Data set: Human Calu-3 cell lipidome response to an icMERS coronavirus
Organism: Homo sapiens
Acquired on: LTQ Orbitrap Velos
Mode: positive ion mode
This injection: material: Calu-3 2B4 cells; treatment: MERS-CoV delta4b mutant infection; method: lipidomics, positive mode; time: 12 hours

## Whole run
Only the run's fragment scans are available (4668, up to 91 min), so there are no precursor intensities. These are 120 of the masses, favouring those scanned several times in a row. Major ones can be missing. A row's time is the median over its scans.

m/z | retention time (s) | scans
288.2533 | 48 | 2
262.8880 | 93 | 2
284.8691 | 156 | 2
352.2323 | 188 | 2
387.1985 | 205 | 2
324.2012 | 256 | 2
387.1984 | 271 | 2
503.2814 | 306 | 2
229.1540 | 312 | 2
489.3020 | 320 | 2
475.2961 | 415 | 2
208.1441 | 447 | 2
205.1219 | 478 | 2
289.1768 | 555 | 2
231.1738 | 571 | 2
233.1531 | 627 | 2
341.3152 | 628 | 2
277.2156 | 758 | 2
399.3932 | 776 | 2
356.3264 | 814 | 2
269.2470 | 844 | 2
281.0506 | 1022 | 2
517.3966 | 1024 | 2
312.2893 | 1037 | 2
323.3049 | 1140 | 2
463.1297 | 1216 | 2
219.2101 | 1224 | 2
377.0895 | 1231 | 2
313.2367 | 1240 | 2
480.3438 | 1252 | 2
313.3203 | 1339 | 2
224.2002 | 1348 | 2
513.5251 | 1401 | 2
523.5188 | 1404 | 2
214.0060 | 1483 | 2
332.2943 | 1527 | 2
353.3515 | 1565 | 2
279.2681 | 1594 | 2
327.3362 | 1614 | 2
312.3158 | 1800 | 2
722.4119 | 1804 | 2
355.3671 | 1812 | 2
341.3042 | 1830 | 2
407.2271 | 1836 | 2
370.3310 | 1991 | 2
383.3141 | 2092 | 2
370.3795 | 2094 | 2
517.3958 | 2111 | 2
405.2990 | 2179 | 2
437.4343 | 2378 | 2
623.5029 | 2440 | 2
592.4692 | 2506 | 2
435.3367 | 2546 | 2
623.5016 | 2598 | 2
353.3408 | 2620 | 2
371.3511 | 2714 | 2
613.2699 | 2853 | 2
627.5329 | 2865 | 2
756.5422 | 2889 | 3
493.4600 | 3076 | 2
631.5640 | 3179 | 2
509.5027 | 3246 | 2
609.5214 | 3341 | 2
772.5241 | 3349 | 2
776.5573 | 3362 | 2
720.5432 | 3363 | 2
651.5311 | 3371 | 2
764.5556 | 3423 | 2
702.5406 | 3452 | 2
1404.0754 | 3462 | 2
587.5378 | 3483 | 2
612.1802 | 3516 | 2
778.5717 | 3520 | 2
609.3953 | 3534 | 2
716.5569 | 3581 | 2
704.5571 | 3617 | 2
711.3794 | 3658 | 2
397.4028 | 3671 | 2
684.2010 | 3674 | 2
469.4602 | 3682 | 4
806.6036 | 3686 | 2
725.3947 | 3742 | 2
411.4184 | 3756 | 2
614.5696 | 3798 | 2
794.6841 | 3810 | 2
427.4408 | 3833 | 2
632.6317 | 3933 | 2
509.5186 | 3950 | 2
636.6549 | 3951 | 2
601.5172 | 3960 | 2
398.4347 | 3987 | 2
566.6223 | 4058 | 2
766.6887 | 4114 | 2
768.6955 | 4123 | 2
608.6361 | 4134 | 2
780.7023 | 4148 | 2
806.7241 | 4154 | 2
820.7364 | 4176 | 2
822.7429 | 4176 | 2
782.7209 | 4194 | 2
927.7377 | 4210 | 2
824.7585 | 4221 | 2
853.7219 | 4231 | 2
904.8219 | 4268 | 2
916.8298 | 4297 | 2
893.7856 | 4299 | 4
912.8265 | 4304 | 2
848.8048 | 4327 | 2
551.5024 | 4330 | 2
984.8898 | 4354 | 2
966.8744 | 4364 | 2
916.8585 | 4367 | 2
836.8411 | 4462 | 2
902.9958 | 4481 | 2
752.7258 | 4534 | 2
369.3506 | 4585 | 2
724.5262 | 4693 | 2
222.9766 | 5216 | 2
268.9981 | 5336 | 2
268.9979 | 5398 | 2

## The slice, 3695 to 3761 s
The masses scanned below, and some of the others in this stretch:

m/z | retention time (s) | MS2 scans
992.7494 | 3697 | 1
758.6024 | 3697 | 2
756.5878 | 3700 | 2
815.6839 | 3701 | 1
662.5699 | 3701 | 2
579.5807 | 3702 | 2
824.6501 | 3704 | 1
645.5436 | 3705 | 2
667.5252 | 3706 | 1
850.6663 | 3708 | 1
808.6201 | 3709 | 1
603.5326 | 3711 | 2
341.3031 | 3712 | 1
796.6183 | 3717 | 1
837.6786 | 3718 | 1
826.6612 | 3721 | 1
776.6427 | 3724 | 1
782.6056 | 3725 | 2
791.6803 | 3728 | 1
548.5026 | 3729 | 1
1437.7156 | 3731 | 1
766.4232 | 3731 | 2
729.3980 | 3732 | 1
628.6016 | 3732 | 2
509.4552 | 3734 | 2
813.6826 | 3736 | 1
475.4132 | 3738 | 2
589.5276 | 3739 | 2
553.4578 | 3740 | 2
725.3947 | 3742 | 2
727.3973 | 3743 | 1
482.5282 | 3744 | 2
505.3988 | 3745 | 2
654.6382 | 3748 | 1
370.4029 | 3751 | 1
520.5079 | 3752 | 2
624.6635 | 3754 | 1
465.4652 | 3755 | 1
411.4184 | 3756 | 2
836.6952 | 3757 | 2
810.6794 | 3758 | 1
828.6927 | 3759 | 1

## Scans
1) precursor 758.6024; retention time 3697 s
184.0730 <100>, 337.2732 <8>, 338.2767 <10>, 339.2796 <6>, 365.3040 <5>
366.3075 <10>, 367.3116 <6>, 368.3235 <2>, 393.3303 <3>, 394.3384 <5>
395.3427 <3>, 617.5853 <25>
Ion formula probably C43H85NO7P+. Confidence 0.81. Class: Glycerophospholipids.
Peak formulas, by exact mass:
184.0730 C5H15NO4P+
337.2732 C21H37O3+
365.3040 C23H41O3+
617.5853 C41H77O3+ (C2H8NO4P lost)

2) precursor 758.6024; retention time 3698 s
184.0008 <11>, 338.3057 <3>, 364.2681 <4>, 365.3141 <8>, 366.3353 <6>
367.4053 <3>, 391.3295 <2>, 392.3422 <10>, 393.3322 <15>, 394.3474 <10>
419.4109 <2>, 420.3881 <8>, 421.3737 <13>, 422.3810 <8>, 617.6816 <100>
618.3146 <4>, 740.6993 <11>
Ion formula probably C43H85NO7P+. A better scan would help confirm this. Some main peaks are unassigned, so the spectrum may be mixed.

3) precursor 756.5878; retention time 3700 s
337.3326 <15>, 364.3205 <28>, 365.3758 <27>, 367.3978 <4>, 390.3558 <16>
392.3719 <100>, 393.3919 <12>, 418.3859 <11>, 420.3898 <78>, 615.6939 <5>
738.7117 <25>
Composition C43H83NO7P+; not identified further. A better scan would help confirm this.

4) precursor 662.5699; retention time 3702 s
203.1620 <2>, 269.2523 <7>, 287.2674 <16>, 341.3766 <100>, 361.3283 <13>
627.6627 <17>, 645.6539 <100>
Ion formula probably C41H76NO5+.

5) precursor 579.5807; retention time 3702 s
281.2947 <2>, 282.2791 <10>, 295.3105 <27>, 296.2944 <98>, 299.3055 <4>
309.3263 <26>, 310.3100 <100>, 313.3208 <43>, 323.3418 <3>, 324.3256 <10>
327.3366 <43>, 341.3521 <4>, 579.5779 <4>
Likely N-[2-(heptadecanoylamino)ethyl]octadecanamide, CCCCCCCCCCCCCCCCCC(=O)NCCNC(=O)CCCCCCCCCCCCCCCC or a close isomer (C37H74N2O2, [M+H]+). Confidence 0.74. Class: Fatty Acyls.
Peak formulas, by exact mass:
282.2791 C18H36NO+
295.3105 C19H39N2+
296.2944 C19H38NO+
299.3055 C18H39N2O+
309.3263 C20H41N2+
310.3100 C20H40NO+
313.3208 C19H41N2O+
324.3256 C21H42NO+
327.3366 C20H43N2O+
341.3521 C21H45N2O+
579.5779 C37H75N2O2+ (precursor)

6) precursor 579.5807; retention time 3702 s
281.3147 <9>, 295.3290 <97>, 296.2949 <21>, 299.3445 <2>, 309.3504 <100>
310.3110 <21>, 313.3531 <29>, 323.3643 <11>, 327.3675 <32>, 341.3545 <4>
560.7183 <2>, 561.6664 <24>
Ion formula probably C37H75N2O2+. Some main peaks are unassigned, so the spectrum may be mixed.

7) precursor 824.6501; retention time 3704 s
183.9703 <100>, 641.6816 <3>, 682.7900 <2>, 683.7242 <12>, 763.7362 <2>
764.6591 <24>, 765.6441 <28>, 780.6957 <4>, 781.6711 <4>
Ion formula probably C48H91NO7P+. A better scan would help confirm this. Some main peaks are unassigned, so the spectrum may be mixed.

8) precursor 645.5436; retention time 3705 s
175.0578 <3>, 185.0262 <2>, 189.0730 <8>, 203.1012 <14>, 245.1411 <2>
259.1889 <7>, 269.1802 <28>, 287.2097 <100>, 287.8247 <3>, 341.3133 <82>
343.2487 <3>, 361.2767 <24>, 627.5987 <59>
Ion formula probably C41H73O5+. A better scan would help confirm this. Some main peaks are unassigned, so the spectrum may be mixed.

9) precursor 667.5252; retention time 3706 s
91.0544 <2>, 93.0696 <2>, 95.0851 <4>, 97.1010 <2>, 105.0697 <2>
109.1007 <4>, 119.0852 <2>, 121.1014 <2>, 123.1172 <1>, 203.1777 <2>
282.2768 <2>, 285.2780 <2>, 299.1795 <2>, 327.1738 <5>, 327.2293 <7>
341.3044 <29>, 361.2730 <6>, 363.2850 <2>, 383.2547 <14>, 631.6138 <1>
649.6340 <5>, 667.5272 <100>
Ion formula probably C41H72NaO5+.
Peak formulas, by exact mass:
91.0544 C7H7+
93.0696 C7H9+
95.0851 C7H11+
97.1010 C7H13+
105.0697 C8H9+
109.1007 C8H13+
119.0852 C9H11+
121.1014 C9H13+
123.1172 C9H15+
285.2780 C18H37O2+
327.2293 C20H32NaO2+
341.3044 C21H41O3+
361.2730 C23H37O3+
363.2850 C21H40NaO3+
383.2547 C23H36NaO3+
667.5272 C41H72NaO5+ (precursor)

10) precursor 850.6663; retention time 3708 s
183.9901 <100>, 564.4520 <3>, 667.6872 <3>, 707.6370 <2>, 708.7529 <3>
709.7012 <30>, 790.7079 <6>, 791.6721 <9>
Ion formula probably C50H93NO7P+. A better scan would help confirm this.

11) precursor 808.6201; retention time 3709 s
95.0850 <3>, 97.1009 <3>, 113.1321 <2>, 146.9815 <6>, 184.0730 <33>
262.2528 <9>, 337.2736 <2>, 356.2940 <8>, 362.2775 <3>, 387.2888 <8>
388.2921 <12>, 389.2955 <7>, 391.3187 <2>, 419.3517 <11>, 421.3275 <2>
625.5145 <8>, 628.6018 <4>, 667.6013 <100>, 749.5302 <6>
Ion formula probably C47H87NO7P+. Confidence 0.84. Class: Glycerophospholipids.
Peak formulas, by exact mass:
184.0730 C5H15NO4P+
262.2528 C18H32N+
356.2940 C24H38NO+
387.2888 C25H39O3+
419.3517 C27H47O3+
625.5145 C34H74O7P+ (C13H13N lost)
667.6013 C45H79O3+ (C2H8NO4P lost)

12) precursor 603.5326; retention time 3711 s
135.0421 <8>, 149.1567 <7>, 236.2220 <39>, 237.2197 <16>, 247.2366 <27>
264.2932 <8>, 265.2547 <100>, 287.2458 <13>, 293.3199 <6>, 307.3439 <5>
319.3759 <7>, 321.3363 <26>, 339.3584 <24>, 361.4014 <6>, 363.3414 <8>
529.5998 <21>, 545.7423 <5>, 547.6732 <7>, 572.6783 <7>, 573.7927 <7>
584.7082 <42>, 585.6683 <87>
Composition C39H71O4+; not identified further. A better scan would help confirm this. Some main peaks are unassigned, so the spectrum may be mixed.

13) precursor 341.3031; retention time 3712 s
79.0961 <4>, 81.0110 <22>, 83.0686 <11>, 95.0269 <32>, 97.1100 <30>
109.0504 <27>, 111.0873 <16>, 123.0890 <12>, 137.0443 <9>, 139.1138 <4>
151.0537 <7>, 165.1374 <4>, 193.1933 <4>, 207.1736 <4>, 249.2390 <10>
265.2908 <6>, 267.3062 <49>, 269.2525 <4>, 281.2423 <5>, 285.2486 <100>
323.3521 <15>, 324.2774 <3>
Ion formula probably C21H41O3+. A better scan would help confirm this. Some main peaks are unassigned, so the spectrum may be mixed.

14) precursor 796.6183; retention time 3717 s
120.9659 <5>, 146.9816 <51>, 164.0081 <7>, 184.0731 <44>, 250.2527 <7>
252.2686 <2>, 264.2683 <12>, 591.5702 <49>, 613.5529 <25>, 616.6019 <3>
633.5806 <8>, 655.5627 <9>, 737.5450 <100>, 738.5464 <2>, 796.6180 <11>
Ion formula probably C44H88NNaO7P+. Confidence 0.80. Class: Glycerophospholipids.
Peak formulas, by exact mass:
146.9816 C2H5NaO4P+
164.0081 C2H8NNaO4P+
250.2527 C17H32N+
264.2683 C18H34N+
737.5450 C41H79NaO7P+ (C3H9N lost)
796.6180 C44H88NNaO7P+ (precursor)

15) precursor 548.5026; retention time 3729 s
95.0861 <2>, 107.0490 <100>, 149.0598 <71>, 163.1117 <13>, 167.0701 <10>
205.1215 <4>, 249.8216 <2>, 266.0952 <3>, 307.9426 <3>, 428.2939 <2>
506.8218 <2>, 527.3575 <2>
Likely Irganox 1076, CCCCCCCCCCCCCCCCCCOC(=O)CCc1cc(C(C)(C)C)c(O)c(C(C)(C)C)c1 or a close isomer (C35H62O3, [M+NH4]+). Confidence 0.81. Class: Fatty Acyls.
Peak formulas, by exact mass:
107.0490 C7H7O+
149.0598 C9H9O2+
163.1117 C11H15O+
167.0701 C9H11O3+

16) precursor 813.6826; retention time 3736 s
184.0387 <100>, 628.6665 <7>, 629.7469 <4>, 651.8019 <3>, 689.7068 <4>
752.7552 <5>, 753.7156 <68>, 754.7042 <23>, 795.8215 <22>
Ion formula probably C47H94N2O6P+. This ion alone may not settle the call.

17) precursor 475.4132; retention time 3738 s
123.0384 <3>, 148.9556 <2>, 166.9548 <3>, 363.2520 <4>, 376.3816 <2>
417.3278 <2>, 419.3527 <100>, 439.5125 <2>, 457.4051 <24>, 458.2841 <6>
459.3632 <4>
Ion formula probably C31H55O3+. Confidence 0.67.
Peak formulas, by exact mass:
419.3527 C27H47O3+ (C4H8 lost)
457.4051 C31H53O2+ (H2O lost)

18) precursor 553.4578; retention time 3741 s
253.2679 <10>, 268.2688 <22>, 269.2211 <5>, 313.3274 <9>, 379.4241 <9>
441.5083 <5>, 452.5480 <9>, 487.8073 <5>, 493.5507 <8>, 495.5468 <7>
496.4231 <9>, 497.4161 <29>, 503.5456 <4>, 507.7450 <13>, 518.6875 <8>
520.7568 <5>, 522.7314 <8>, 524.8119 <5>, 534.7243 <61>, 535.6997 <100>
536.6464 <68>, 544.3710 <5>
Ion formula probably C35H62NaO3+. This ion alone may not settle the call.

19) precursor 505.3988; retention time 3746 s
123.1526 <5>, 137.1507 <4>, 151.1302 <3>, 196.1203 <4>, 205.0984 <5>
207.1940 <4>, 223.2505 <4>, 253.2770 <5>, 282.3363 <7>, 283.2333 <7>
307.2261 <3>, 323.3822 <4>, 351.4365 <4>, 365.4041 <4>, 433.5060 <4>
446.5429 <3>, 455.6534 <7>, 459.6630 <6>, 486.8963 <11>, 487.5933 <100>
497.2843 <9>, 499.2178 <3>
Ion formula probably C30H53N2O4+. A better scan would help confirm this.

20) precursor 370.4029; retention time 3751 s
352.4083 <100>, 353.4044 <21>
Composition C24H52NO+; not identified further. A better scan would help confirm this.

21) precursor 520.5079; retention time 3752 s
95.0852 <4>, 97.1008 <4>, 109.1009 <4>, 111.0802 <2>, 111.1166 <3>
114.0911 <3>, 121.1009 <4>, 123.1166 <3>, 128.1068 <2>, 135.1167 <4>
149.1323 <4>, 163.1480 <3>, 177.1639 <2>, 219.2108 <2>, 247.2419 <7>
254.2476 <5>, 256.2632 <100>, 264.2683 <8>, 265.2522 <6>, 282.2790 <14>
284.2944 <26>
Tentatively N-hexadecanoyloctadec-9-enamide, CCCCCCCCC=CCCCCCCCC(=O)NC(=O)CCCCCCCCCCCCCCC or a related isomer (C34H65NO2, [M+H]+). Confidence 0.61. Class: Fatty Acyls.
Peak formulas, by exact mass:
95.0852 C7H11+
97.1008 C7H13+
121.1009 C9H13+
135.1167 C10H15+
149.1323 C11H17+
247.2419 C18H31+
254.2476 C16H32NO+
256.2632 C16H34NO+
264.2683 C18H34N+
265.2522 C18H33O+
282.2790 C18H36NO+
284.2944 C18H38NO+

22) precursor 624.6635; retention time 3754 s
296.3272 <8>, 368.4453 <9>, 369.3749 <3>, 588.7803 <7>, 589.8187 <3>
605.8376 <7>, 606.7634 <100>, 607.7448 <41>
Reads as inorganic or metal-containing ion. Confidence 0.80.

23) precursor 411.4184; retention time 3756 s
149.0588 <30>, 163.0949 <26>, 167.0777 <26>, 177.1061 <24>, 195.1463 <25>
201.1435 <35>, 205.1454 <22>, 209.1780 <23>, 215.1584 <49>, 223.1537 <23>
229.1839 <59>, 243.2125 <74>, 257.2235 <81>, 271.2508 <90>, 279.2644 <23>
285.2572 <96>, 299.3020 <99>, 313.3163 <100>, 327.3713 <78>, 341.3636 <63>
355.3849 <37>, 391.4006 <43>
Ion formula probably C27H55O2+. A better scan would help confirm this. Some main peaks are unassigned, so the spectrum may be mixed.

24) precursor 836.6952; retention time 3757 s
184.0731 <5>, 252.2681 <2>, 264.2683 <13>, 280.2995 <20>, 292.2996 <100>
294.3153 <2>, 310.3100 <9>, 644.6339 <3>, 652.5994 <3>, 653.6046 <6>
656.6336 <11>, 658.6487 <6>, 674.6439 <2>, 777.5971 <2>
Tentatively the lipid HexCer 44:3;O2 (C50H93NO8, [M+H]+). Confidence 0.65.
Peak formulas, by exact mass:
264.2683 C18H34N+
280.2995 C19H38N+
292.2996 C20H38N+
310.3100 C20H40NO+
653.6046 C41H81O5+ (C9H13NO3 lost)
656.6336 C44H82NO2+ (C6H12O6 lost)
658.6487 C44H84NO2+ (C6H10O6 lost)

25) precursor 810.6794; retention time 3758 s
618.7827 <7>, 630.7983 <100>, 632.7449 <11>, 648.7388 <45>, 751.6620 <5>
Ion formula probably C48H92NO8+. A better scan would help confirm this. Some main peaks are unassigned, so the spectrum may be mixed.

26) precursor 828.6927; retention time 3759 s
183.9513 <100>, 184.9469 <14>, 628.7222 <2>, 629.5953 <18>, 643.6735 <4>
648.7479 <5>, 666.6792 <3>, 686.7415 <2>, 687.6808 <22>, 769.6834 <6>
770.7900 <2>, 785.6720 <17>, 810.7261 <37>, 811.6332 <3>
Ion formula probably C48H94NO9+. A better scan would help confirm this. Some main peaks are unassigned, so the spectrum may be mixed.

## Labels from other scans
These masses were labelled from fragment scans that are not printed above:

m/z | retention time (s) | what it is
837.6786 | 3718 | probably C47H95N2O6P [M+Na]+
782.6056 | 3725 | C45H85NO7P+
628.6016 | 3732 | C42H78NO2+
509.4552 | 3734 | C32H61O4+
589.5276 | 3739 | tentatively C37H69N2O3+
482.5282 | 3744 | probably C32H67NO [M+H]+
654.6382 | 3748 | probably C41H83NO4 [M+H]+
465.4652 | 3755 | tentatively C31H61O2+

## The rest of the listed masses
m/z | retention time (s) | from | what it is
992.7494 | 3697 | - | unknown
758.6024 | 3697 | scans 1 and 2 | tentatively C43H85NO7P+
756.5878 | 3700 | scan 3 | probably C43H83NO7P+
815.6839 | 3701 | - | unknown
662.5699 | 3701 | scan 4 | tentatively C41H76NO5+
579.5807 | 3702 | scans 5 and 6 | likely N-[2-(heptadecanoylamino)ethyl]octadecanamide or an isomer, C37H74N2O2 [M+H]+, usually a lab contaminant
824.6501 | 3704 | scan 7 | tentatively C48H91NO7P+ (the spectrum may be mixed)
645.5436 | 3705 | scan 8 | tentatively C41H73O5+ (the spectrum may be mixed)
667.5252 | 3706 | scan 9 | tentatively C41H72NaO5+
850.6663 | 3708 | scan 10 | tentatively C50H93NO7P+
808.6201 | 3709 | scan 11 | tentatively C47H87NO7P+
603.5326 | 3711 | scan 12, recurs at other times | probably C39H71O4+ (the spectrum may be mixed) (perhaps background, or a peak's tail)
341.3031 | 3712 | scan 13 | tentatively C21H41O3+ (the spectrum may be mixed)
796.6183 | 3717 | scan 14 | tentatively C44H88NNaO7P+
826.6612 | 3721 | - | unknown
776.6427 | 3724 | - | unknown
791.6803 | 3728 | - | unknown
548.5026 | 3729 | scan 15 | likely Irganox 1076 or an isomer, C35H62O3 [M+NH4]+, usually a lab contaminant
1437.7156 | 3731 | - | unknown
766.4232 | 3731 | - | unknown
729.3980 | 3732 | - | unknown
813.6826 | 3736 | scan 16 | tentatively C47H94N2O6P+
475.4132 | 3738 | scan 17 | tentatively C31H55O3+
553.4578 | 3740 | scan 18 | tentatively C35H62NaO3+
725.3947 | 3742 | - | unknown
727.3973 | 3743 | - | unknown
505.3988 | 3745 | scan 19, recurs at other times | tentatively C30H53N2O4+ (perhaps background, or a peak's tail)
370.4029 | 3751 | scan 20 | probably C24H52NO+
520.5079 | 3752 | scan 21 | tentatively N-hexadecanoyloctadec-9-enamide or an isomer, C34H65NO2 [M+H]+, usually a lab contaminant
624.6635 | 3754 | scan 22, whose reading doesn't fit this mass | unknown
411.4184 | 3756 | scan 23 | tentatively C27H55O2+ (the spectrum may be mixed)
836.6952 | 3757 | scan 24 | tentatively HexCer 44:3;O2, C50H93NO8 [M+H]+
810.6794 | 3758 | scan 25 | tentatively C48H92NO8+ (the spectrum may be mixed)
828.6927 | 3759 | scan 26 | tentatively C48H94NO9+ (the spectrum may be mixed)